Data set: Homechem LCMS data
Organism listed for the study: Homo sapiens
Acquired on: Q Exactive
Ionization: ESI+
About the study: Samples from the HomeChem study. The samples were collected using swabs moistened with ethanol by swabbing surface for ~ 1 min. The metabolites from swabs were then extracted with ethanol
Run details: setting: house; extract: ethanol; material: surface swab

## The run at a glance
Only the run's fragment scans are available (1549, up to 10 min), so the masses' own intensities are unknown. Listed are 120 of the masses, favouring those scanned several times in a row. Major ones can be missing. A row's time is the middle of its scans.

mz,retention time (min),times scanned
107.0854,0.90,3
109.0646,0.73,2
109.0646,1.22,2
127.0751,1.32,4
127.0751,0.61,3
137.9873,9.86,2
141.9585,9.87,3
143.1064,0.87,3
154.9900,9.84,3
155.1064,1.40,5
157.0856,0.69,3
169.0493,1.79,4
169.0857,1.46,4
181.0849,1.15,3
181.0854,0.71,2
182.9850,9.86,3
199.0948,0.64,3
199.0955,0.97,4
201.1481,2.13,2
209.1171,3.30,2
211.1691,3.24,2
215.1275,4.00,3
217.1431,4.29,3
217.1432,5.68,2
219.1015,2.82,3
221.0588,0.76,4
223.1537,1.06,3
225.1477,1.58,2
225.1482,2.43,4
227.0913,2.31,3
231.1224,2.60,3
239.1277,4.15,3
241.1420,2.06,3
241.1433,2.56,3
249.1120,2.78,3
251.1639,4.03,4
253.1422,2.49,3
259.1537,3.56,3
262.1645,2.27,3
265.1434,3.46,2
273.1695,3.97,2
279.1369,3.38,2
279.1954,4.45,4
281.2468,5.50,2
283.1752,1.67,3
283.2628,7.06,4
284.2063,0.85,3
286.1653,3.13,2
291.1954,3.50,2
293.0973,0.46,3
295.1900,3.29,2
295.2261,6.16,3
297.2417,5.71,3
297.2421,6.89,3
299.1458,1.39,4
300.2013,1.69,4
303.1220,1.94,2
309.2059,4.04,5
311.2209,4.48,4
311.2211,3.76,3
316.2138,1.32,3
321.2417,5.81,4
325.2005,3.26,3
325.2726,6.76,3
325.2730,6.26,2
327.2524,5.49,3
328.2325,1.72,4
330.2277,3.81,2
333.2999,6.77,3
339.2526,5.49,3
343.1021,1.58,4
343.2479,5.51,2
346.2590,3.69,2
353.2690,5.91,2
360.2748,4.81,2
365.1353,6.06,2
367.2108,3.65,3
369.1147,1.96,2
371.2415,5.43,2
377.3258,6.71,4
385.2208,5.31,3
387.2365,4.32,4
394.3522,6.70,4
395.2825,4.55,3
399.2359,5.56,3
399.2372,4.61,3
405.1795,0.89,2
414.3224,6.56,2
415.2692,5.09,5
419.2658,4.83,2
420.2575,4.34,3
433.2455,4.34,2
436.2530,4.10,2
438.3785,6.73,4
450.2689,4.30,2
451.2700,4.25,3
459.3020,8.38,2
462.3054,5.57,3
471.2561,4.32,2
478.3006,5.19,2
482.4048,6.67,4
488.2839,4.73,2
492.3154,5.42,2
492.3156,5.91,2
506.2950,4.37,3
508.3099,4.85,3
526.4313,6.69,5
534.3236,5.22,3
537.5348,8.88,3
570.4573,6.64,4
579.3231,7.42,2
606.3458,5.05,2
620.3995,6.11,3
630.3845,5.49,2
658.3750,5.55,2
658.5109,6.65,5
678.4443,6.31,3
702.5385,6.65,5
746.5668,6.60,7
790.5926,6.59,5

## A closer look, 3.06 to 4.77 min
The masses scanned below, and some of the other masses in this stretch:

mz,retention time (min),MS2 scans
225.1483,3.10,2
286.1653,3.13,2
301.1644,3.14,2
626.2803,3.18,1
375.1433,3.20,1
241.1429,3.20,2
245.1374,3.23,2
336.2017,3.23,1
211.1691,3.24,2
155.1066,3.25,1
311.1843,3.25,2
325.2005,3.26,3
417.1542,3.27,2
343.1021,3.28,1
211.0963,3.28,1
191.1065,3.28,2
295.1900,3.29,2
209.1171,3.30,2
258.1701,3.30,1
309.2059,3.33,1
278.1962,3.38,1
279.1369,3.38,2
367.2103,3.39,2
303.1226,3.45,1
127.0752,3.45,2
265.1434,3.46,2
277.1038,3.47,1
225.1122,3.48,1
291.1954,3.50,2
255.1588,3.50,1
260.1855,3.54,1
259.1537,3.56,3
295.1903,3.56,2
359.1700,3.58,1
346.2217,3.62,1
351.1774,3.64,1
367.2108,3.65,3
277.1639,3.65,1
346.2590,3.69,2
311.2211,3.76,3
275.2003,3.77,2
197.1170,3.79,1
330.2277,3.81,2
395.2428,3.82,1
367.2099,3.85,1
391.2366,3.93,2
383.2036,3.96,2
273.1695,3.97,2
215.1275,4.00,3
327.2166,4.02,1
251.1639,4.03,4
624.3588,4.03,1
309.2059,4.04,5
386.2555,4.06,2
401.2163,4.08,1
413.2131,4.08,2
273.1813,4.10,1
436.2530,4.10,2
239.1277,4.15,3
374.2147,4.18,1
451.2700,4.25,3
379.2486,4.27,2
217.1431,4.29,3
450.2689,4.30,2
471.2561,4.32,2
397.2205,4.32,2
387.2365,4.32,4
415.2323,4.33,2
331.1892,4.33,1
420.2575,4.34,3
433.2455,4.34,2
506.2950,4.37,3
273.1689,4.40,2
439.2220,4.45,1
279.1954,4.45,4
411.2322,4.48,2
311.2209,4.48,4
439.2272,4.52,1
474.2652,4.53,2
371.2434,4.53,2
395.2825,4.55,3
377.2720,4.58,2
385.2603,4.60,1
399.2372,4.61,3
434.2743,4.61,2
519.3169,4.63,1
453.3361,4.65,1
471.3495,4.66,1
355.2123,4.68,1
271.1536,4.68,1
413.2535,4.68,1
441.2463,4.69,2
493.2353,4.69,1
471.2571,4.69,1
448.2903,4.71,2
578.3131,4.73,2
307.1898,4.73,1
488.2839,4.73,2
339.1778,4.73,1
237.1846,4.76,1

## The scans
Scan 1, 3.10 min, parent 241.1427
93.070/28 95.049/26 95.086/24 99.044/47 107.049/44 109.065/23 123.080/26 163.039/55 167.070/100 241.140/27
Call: Likely formula C13H20O4 ([M+H]+, ion C13H21O4+). (p = 0.81).
Annotated peaks:
- 93.070: C7H9+
- 95.049: C6H7O+
- 95.086: C7H11+
- 99.044: C5H7O2+
- 107.049: C7H7O+
- 109.065: C7H9O+
- 167.070: C9H11O3+ (C4H10O lost)

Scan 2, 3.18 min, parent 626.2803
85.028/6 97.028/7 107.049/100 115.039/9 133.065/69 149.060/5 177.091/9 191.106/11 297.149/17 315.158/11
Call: Likely formula C30H40O13 ([M+NH4]+, ion C30H44NO13+). (p = 0.98).
Structure candidates for C30H40O13 [M+NH4]+, most likely first:
- 0.05 O=C(CCc1ccc(O)cc1)CC(CCc1ccc(O)cc1)OC1OC(CO)C(O)C(O)C1OC1OCC(O)(CO)C1O
- 0.04 O=C(CCc1ccc(O)cc1)CC(CCc1ccc(O)cc1)OC1OC(COC2OC(CO)C(O)C2O)C(O)C(O)C1O
- 0.04 O=C(CCc1ccc(O)cc1)CC(CCc1ccc(O)cc1)OC1OC(COC2OCC(O)(CO)C2O)C(O)C(O)C1O
- 0.03 O=C(CCc1ccc(O)cc1)CC(CCc1ccc(O)cc1)OC1OCC(O)C(OC2OC(CO)C(O)C(O)C2O)C1O
- 0.84 not listed
Annotated peaks:
- 85.028: C4H5O2+
- 97.028: C5H5O2+
- 107.049: C7H7O+
- 115.039: C5H7O3+
- 133.065: C9H9O+
- 149.060: C9H9O2+
- 177.091: C11H13O2+
- 191.106: C12H15O2+
- 297.149: C19H21O3+
- 315.158: C19H23O4+

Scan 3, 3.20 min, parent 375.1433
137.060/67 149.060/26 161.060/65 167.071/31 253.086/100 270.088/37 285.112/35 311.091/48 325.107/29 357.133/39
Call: Likely formula C20H22O7 ([M+H]+, ion C20H23O7+). (p = 0.87).
Annotated peaks:
- 137.060: C8H9O2+
- 149.060: C9H9O2+
- 161.060: C10H9O2+
- 167.071: C9H11O3+
- 253.086: C16H13O3+
- 270.088: C16H14O4+•
- 285.112: C17H17O4+ (C3H6O3 lost)
- 311.091: C18H15O5+
- 325.107: C19H17O5+
- 357.133: C20H21O6+ (H2O lost)

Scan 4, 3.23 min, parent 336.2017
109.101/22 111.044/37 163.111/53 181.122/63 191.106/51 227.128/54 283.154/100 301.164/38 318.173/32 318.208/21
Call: Tentatively the lipid MG 12:2;O3 (C15H26O7, [M+NH4]+). (p = 0.70).
Annotated peaks:
- 109.101: C8H13+
- 111.044: C6H7O2+
- 163.111: C11H15O+
- 181.122: C11H17O2+
- 191.106: C12H15O2+
- 227.128: C12H19O4+
- 283.154: C15H23O5+ (2 H2O + NH3 lost)
- 301.164: C15H25O6+ (H2O + NH3 lost)

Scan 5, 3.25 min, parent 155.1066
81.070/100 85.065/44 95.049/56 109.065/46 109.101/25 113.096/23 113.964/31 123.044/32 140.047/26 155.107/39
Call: Likely formula C9H14O2 ([M+H]+, ion C9H15O2+). (p = 0.80).
Annotated peaks:
- 81.070: C6H9+ (C3H6O2 lost)
- 85.065: C5H9O+ (C4H6O lost)
- 95.049: C6H7O+ (C3H8O lost)
- 109.065: C7H9O+ (C2H6O lost)
- 109.101: C8H13+ (CH2O2 lost)
- 113.096: C7H13O+ (C2H2O lost)
- 155.107: C9H15O2+ precursor

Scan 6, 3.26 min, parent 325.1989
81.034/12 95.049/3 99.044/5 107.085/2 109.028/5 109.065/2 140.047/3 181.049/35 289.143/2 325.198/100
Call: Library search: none. Ranked ion formulas (unconfirmed): C18H29O5+, score 0.75. Assuming C18H29O5+: peaks explained: 181.049 C9H9O4+, 109.065 C7H9O+, 109.028 C6H5O2+, 107.085 C8H11+, 99.044 C5H7O2+, 95.049 C6H7O+, 81.034 C5H5O+.

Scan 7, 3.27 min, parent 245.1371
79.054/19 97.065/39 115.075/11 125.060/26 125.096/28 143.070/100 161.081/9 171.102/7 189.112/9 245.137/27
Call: Tentative composition C12H21O5+. This ion alone may not settle the call. (p = 0.73).
Annotated peaks:
- 79.054: C6H7+
- 97.065: C6H9O+
- 115.075: C6H11O2+
- 125.060: C7H9O2+
- 143.070: C7H11O3+
- 161.081: C7H13O4+ (C5H8O lost)
- 171.102: C9H15O3+ (C3H6O2 lost)
- 189.112: C9H17O4+ (C3H4O lost)
- 245.137: C12H21O5+ precursor

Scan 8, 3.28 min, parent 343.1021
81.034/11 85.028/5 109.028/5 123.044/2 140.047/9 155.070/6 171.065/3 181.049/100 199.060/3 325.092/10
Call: Tentatively COc1cc(C(=O)OCC2OC(O)C(O)C(O)C2O)cc(OC)c1O or a related isomer (C15H20O10, [M+H-H2O]+). (p = 0.59).
Annotated peaks:
- 81.034: C5H5O+
- 85.028: C4H5O2+
- 109.028: C6H5O2+
- 155.070: C8H11O3+
- 181.049: C9H9O4+
- 325.092: C15H17O8+ (H2O lost)

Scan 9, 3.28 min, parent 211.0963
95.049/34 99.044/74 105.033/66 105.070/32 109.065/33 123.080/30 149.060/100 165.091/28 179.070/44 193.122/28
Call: Tentatively 2-(2-Hydroxyethoxy)ethyl benzoate, O=C(OCCOCCO)c1ccccc1 (C11H14O4, [M+H]+). (p = 0.53).
Structure candidates for C11H14O4 [M+H]+, most likely first:
- 0.53 2-(2-Hydroxyethoxy)ethyl benzoate, O=C(OCCOCCO)c1ccccc1
- 0.47 not listed
Annotated peaks:
- 95.049: C6H7O+
- 99.044: C5H7O2+
- 105.033: C7H5O+
- 105.070: C8H9+
- 109.065: C7H9O+
- 149.060: C9H9O2+ (C2H6O2 lost)
- 165.091: C10H13O2+ (CH2O2 lost)
- 179.070: C10H11O3+ (CH4O lost)

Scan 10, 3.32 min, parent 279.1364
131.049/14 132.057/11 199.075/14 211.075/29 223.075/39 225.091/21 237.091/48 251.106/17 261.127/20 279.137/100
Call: Likely formula C19H18O2 ([M+H]+, ion C19H19O2+). (p = 0.87).
Structure candidates for C19H18O2 [M+H]+, most likely first:
- 0.21 Oc1ccc2cc1-c1cc(ccc1O)CCC=CC=CC2
- 0.08 Oc1ccc2cc1Oc1ccc(cc1)CCC=CC=CC2
- 0.71 not listed
Annotated peaks:
- 131.049: C9H7O+
- 132.057: C9H8O+•
- 199.075: C13H11O2+ (C6H8 lost)
- 211.075: C14H11O2+ (C5H8 lost)
- 223.075: C15H11O2+ (C4H8 lost)
- 225.091: C15H13O2+ (C4H6 lost)
- 237.091: C16H13O2+ (C3H6 lost)
- 251.106: C17H15O2+ (C2H4 lost)
- 261.127: C19H17O+ (H2O lost)
- 279.137: C19H19O2+ precursor

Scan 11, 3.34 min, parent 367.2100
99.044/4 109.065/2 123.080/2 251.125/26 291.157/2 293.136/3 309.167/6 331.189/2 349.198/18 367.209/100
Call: Likely magnesium adduct ion: MgC16H36O5Cl+. (p = 0.67)

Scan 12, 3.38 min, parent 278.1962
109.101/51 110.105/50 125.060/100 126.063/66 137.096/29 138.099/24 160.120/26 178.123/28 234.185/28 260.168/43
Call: Tentative composition C13H28NO5+. This ion alone may not settle the call.

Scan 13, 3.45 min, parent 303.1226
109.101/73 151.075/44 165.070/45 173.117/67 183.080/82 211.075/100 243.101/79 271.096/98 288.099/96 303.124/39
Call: Tentatively COc1ccc(C=Cc2cc(OC)c(O)c(OC)c2)cc1O or a related isomer (C17H18O5, [M+H]+). (p = 0.51).
Annotated peaks:
- 109.101: C8H13+
- 151.075: C9H11O2+
- 165.070: C13H9+
- 183.080: C13H11O+
- 211.075: C14H11O2+ (C3H8O3 lost)
- 243.101: C15H15O3+ (C2H4O2 lost)
- 271.096: C16H15O4+ (CH4O lost)
- 288.099: C16H16O5+•
- 303.124: C17H19O5+ precursor

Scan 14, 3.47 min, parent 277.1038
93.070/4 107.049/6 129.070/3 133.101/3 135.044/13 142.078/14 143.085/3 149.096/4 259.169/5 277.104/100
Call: Composition C13H18NaO5+; not identified further. This ion alone may not settle the call. (p = 0.93).
Annotated peaks:
- 93.070: C7H9+
- 107.049: C7H7O+
- 129.070: C10H9+
- 133.101: C10H13+
- 135.044: C8H7O2+
- 142.078: C11H10+•
- 143.085: C11H11+
- 149.096: C10H13O+
- 277.104: C13H18NaO5+ precursor

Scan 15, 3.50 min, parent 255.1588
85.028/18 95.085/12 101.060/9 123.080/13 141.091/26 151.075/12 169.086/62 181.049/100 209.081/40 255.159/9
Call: Likely formula C14H22O4 ([M+H]+, ion C14H23O4+). (p = 0.75).
Annotated peaks:
- 85.028: C4H5O2+
- 95.085: C7H11+
- 101.060: C5H9O2+
- 141.091: C8H13O2+
- 151.075: C9H11O2+
- 169.086: C9H13O3+ (C5H10O lost)
- 255.159: C14H23O4+ precursor

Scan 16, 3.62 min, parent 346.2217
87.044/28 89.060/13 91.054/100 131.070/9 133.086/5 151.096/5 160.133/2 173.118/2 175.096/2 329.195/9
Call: Tentatively OCCOCCOCCOCCOCCOCc1ccccc1 (C17H28O6, [M+NH4]+). (p = 0.68).
Structure candidates for C17H28O6 [M+NH4]+, most likely first:
- 0.68 OCCOCCOCCOCCOCCOCc1ccccc1
- 0.32 not listed
Annotated peaks:
- 87.044: C4H7O2+
- 89.060: C4H9O2+
- 91.054: C7H7+
- 131.070: C6H11O3+
- 133.086: C6H13O3+
- 151.096: C6H15O4+
- 329.195: C17H29O6+ (NH3 lost)

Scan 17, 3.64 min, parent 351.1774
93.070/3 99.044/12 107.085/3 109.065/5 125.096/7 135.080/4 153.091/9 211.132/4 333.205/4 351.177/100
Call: Appears at about the same time as scan 16, and the two masses fit one molecule, C17H28O6, as [M+NH4]+ there and [M+Na]+ here. The ion is then C17H28NaO6+.
Annotated peaks:
- 93.070: C7H9+
- 99.044: C5H7O2+
- 107.085: C8H11+
- 109.065: C7H9O+
- 153.091: C9H13O2+
- 211.132: C12H19O3+
- 351.177: C17H28NaO6+ precursor

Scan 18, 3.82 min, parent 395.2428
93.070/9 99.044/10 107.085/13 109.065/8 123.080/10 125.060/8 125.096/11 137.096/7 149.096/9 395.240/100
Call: Tentative composition C22H35O6+. (p = 0.67).
Annotated peaks:
- 93.070: C7H9+
- 99.044: C5H7O2+
- 107.085: C8H11+
- 109.065: C7H9O+
- 125.060: C7H9O2+
- 137.096: C9H13O+
- 149.096: C10H13O+
- 395.240: C22H35O6+ precursor

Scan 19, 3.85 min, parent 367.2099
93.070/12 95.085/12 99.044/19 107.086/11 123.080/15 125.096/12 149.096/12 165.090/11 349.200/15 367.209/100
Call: Tentative composition C20H31O6+. (p = 0.67).
Annotated peaks:
- 93.070: C7H9+
- 95.085: C7H11+
- 99.044: C5H7O2+
- 107.086: C8H11+
- 149.096: C10H13O+
- 165.090: C10H13O2+
- 349.200: C20H29O5+ (H2O lost)
- 367.209: C20H31O6+ precursor

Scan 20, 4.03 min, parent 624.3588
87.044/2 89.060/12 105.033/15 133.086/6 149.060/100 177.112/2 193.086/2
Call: Likely formula C29H50O13 ([M+NH4]+, ion C29H54NO13+). (p = 0.99).
Structure candidates for C29H50O13 [M+NH4]+, most likely first:
- 0.21 O=C(OCCOCCOCCOCCOCCOCCOCCOCCOCCOCCOCCO)c1ccccc1 (in silico)
- 0.79 not listed
Annotated peaks:
- 89.060: C4H9O2+
- 105.033: C7H5O+
- 133.086: C6H13O3+
- 149.060: C9H9O2+

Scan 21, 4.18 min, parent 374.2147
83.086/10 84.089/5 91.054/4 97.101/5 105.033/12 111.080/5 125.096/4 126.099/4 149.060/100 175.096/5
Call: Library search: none. Ranked ion formulas (unconfirmed): C16H33NNaO7+, score 0.11. Fragments with one fitting formula: 111.080 C7H11O+, 83.086 C6H11+.

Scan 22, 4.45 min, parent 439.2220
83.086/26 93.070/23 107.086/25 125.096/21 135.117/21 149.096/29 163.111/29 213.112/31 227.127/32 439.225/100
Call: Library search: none. No formula scored well. Fragments with one fitting formula: 163.111 C11H15O+, 149.096 C10H13O+, 135.117 C10H15+, 107.086 C8H11+, 93.070 C7H9+, 83.086 C6H11+.

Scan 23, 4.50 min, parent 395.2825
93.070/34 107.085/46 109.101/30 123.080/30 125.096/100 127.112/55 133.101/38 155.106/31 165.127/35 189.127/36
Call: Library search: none. Ranked ion formulas (unconfirmed): C20H43O5S+, score 0.13. Fragments with one fitting formula: 165.127 C11H17O+, 155.106 C9H15O2+, 133.101 C10H13+, 127.112 C8H15O+, 109.101 C8H13+, 107.085 C8H11+, 93.070 C7H9+.

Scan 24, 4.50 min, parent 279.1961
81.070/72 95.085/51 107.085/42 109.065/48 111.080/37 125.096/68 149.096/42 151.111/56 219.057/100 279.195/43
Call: Composition C17H27O3+; not identified further. (p = 1.00).
Annotated peaks:
- 81.070: C6H9+
- 95.085: C7H11+
- 107.085: C8H11+
- 109.065: C7H9O+
- 111.080: C7H11O+
- 149.096: C10H13O+
- 151.111: C10H15O+
- 279.195: C17H27O3+ precursor

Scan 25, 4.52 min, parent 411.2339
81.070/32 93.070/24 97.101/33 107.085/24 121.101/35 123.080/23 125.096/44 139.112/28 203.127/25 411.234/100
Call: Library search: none. Ranked ion formulas (unconfirmed): C20H36NaO7+, score 0.11. Fragments with one fitting formula: 139.112 C9H15O+, 107.085 C8H11+, 97.101 C7H13+, 93.070 C7H9+, 81.070 C6H9+.

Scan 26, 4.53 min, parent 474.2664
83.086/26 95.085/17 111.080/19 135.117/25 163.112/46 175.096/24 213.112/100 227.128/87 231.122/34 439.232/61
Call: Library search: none. No formula scored well. Fragments with one fitting formula: 163.112 C11H15O+, 135.117 C10H15+, 95.085 C7H11+, 83.086 C6H11+.

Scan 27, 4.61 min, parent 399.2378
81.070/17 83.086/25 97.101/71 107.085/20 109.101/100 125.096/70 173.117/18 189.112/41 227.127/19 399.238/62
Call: Likely formula C21H34O7 ([M+H]+, ion C21H35O7+). (p = 0.73).
Annotated peaks:
- 81.070: C6H9+
- 83.086: C6H11+
- 97.101: C7H13+
- 107.085: C8H11+
- 109.101: C8H13+
- 173.117: C9H17O3+
- 189.112: C9H17O4+
- 227.127: C12H19O4+
- 399.238: C21H35O7+ precursor

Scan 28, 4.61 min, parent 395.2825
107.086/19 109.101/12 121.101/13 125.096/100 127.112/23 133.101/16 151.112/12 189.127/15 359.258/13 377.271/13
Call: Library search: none. Ranked ion formulas (unconfirmed): C20H43O5S+, score 0.11. Fragments with one fitting formula: 151.112 C10H15O+, 133.101 C10H13+, 127.112 C8H15O+, 109.101 C8H13+, 107.086 C8H11+.

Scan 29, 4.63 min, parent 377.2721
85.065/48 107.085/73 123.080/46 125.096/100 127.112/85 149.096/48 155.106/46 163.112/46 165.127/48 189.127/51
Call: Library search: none. Ranked ion formulas (unconfirmed): C20H41O4S+, score 0.88. Top candidate: [M+H]+ of C20H40O4S. Assuming C20H41O4S+: assigned ions: 189.127 C13H17O+, 165.127 C11H17O+, 163.112 C11H15O+, 155.106 C9H15O2+, 149.096 C10H13O+, 127.112 C8H15O+, 107.085 C8H11+, 85.065 C5H9O+.

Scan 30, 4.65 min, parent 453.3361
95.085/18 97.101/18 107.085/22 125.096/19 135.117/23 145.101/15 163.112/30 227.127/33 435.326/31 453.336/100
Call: Tentative composition C30H45O3+. (p = 0.81).
Annotated peaks:
- 95.085: C7H11+
- 97.101: C7H13+
- 107.085: C8H11+
- 135.117: C10H15+
- 145.101: C11H13+
- 163.112: C11H15O+
- 435.326: C30H43O2+ (H2O lost)
- 453.336: C30H45O3+ precursor

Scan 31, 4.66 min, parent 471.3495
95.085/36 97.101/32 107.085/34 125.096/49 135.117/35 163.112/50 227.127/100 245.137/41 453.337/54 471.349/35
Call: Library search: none. No formula scored well. Fragments with one fitting formula: 163.112 C11H15O+, 135.117 C10H15+, 107.085 C8H11+, 97.101 C7H13+, 95.085 C7H11+.

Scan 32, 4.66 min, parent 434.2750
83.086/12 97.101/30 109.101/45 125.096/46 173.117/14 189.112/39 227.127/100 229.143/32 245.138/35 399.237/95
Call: Likely formula C21H36O8 ([M+NH4]+, ion C21H40NO8+). (p = 0.98).
Annotated peaks:
- 83.086: C6H11+
- 97.101: C7H13+
- 109.101: C8H13+
- 173.117: C9H17O3+
- 189.112: C9H17O4+
- 227.127: C12H19O4+
- 229.143: C12H21O4+
- 245.138: C12H21O5+
- 399.237: C21H35O7+ (H2O + NH3 lost)

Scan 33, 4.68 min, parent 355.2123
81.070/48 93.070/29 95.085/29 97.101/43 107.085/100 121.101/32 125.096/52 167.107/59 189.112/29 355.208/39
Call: Likely formula C19H30O6 ([M+H]+, ion C19H31O6+). (p = 0.83).
Annotated peaks:
- 81.070: C6H9+
- 93.070: C7H9+
- 95.085: C7H11+
- 97.101: C7H13+
- 107.085: C8H11+
- 167.107: C10H15O2+
- 189.112: C9H17O4+
- 355.208: C19H31O6+ precursor

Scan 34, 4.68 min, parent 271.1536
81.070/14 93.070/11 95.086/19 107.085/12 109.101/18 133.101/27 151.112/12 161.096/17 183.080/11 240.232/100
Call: Tentative composition C14H23O5+. Possibly formed in the source. (p = 0.52).
Annotated peaks:
- 81.070: C6H9+
- 93.070: C7H9+
- 95.086: C7H11+
- 107.085: C8H11+
- 109.101: C8H13+
- 133.101: C10H13+
- 151.112: C10H15O+
- 161.096: C11H13O+
- 183.080: C13H11O+

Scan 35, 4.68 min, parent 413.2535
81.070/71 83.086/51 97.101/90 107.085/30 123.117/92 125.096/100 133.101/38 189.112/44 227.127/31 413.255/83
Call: Tentative composition C22H37O7+. (p = 0.64).
Annotated peaks:
- 81.070: C6H9+
- 83.086: C6H11+
- 97.101: C7H13+
- 107.085: C8H11+
- 123.117: C9H15+
- 133.101: C10H13+
- 189.112: C9H17O4+
- 227.127: C12H19O4+
- 413.255: C22H37O7+ precursor

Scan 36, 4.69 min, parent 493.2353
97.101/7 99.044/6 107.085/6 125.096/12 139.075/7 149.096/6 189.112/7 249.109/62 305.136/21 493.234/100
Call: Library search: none. No formula scored well. Fragments with one fitting formula: 107.085 C8H11+, 99.044 C5H7O2+, 97.101 C7H13+.

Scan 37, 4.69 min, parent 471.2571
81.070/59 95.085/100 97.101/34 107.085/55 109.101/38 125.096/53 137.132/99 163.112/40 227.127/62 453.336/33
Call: Tentative composition C24H39O9+. A better scan would help confirm this. (p = 0.77).
Annotated peaks:
- 81.070: C6H9+
- 95.085: C7H11+
- 97.101: C7H13+
- 107.085: C8H11+
- 109.101: C8H13+
- 137.132: C10H17+
- 163.112: C11H15O+
- 227.127: C12H19O4+

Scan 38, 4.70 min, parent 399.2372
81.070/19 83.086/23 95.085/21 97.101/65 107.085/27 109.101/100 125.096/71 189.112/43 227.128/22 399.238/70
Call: Appears at about the same time as scan 32, and together they fit one molecule, C21H36O8, as [M+NH4]+ there and [M+H-H2O]+ here. That would make the ion C21H35O7+.
Annotated peaks:
- 81.070: C6H9+
- 83.086: C6H11+
- 95.085: C7H11+
- 97.101: C7H13+
- 107.085: C8H11+
- 109.101: C8H13+
- 189.112: C9H17O4+
- 227.128: C12H19O4+
- 399.238: C21H35O7+ precursor

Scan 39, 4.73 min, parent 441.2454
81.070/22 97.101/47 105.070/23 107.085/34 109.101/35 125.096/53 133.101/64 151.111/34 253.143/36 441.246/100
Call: Tentative composition C23H37O8+. Possibly formed in the source. (p = 0.61).
Annotated peaks:
- 81.070: C6H9+
- 97.101: C7H13+
- 105.070: C8H9+
- 107.085: C8H11+
- 109.101: C8H13+
- 133.101: C10H13+
- 151.111: C10H15O+
- 253.143: C14H21O4+
- 441.246: C23H37O8+ precursor

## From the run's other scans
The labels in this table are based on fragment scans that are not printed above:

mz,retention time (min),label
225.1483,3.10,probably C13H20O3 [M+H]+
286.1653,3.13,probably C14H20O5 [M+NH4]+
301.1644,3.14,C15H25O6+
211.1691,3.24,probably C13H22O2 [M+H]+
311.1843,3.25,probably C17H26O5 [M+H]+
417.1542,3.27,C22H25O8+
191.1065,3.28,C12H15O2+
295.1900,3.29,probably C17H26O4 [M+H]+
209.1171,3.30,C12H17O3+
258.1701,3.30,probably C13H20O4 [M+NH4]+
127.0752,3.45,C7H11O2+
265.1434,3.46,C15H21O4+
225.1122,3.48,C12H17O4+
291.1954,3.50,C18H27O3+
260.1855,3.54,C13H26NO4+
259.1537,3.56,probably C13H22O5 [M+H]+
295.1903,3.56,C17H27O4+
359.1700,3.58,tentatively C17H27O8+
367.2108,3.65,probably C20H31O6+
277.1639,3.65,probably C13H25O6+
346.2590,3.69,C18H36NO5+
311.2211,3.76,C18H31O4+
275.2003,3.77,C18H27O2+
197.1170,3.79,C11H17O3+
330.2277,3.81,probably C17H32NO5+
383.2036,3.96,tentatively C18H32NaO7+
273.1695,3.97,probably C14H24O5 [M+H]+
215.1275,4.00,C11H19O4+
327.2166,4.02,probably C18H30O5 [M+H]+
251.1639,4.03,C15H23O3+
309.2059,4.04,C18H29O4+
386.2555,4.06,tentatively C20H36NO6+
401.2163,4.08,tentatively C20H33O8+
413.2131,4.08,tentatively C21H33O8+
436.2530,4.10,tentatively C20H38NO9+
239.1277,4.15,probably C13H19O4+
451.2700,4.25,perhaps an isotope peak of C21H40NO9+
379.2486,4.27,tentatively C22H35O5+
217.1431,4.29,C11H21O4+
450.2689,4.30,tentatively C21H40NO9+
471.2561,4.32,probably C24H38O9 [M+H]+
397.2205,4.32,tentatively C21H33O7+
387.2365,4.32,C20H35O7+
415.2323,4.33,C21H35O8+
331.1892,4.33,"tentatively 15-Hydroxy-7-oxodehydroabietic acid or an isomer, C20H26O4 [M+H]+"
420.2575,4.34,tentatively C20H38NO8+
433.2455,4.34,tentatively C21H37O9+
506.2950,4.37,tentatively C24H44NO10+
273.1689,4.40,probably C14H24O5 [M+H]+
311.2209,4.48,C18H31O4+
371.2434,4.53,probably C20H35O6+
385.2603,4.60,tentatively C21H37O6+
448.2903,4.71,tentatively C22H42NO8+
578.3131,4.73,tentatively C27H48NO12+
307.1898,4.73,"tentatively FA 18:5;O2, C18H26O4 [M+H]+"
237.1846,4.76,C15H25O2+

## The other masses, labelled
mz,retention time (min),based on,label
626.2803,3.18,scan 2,probably C30H40O13 [M+NH4]+
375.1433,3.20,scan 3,probably C20H22O7 [M+H]+
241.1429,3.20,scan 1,probably C13H20O4 [M+H]+
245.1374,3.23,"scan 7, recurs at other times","tentatively C12H21O5+ (perhaps background, or a peak's tail)"
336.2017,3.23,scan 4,"tentatively MG 12:2;O3, C15H26O7 [M+NH4]+"
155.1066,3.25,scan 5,probably C9H14O2 [M+H]+
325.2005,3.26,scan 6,unknown
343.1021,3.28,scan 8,"tentatively COc1cc(C(=O)OCC2OC(O)C(O)C(O)C2O)cc(OC)c1O or an isomer, C15H20O10 [M+H-H2O]+"
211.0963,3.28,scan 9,"tentatively 2-(2-Hydroxyethoxy)ethyl benzoate, C11H14O4 [M+H]+, usually a lab contaminant"
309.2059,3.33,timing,probably [2M+H]+ of the molecule that gives 155.1066 (C9H14O2)
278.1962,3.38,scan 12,tentatively C13H28NO5+
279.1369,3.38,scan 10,probably C19H18O2 [M+H]+
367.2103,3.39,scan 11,probably a magnesium adduct ion
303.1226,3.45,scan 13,"tentatively COc1ccc(C=Cc2cc(OC)c(O)c(OC)c2)cc1O or an isomer, C17H18O5 [M+H]+"
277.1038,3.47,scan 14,probably C13H18NaO5+
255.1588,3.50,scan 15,probably C14H22O4 [M+H]+
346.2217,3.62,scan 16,"tentatively OCCOCCOCCOCCOCCOCc1ccccc1, C17H28O6 [M+NH4]+, usually a lab contaminant"
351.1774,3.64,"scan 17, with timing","probably [M+Na]+ of the molecule that gives 346.2217 (tentatively OCCOCCOCCOCCOCCOCc1ccccc1), usually a lab contaminant"
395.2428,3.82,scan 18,tentatively C22H35O6+
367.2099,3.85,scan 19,tentatively C20H31O6+
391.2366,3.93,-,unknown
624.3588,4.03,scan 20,probably C29H50O13 [M+NH4]+
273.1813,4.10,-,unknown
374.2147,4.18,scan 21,unknown
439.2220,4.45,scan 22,unknown
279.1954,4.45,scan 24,C17H27O3+
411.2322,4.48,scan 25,unknown
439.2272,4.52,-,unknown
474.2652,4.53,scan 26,unknown
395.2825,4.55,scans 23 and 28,unknown
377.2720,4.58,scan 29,unknown
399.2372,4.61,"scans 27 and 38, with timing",probably [M+H-H2O]+ of the molecule that gives 434.2743 (C21H36O8)
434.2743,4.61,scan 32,probably C21H36O8 [M+NH4]+
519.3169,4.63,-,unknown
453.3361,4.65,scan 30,tentatively C30H45O3+
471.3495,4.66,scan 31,unknown
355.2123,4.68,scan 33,probably C19H30O6 [M+H]+
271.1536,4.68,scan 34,tentatively C14H23O5+
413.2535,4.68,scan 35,tentatively C22H37O7+
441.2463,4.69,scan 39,tentatively C23H37O8+
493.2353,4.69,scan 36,unknown
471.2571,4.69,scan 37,tentatively C24H39O9+
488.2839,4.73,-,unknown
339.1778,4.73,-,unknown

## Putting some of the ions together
- At 3.25 min, 2 masses probably come from one molecule, C9H14O2: 155.1066 [M+H]+ and 309.2059 [2M+H]+.
- At 3.62 min, 2 masses probably come from one molecule, tentatively OCCOCCOCCOCCOCCOCc1ccccc1 (C17H28O6), usually a lab contaminant: 346.2217 [M+NH4]+ and 351.1774 [M+Na]+.
- At 4.61 min, 2 masses probably come from one molecule, C21H36O8: 434.2743 [M+NH4]+ and 399.2372 [M+H-H2O]+.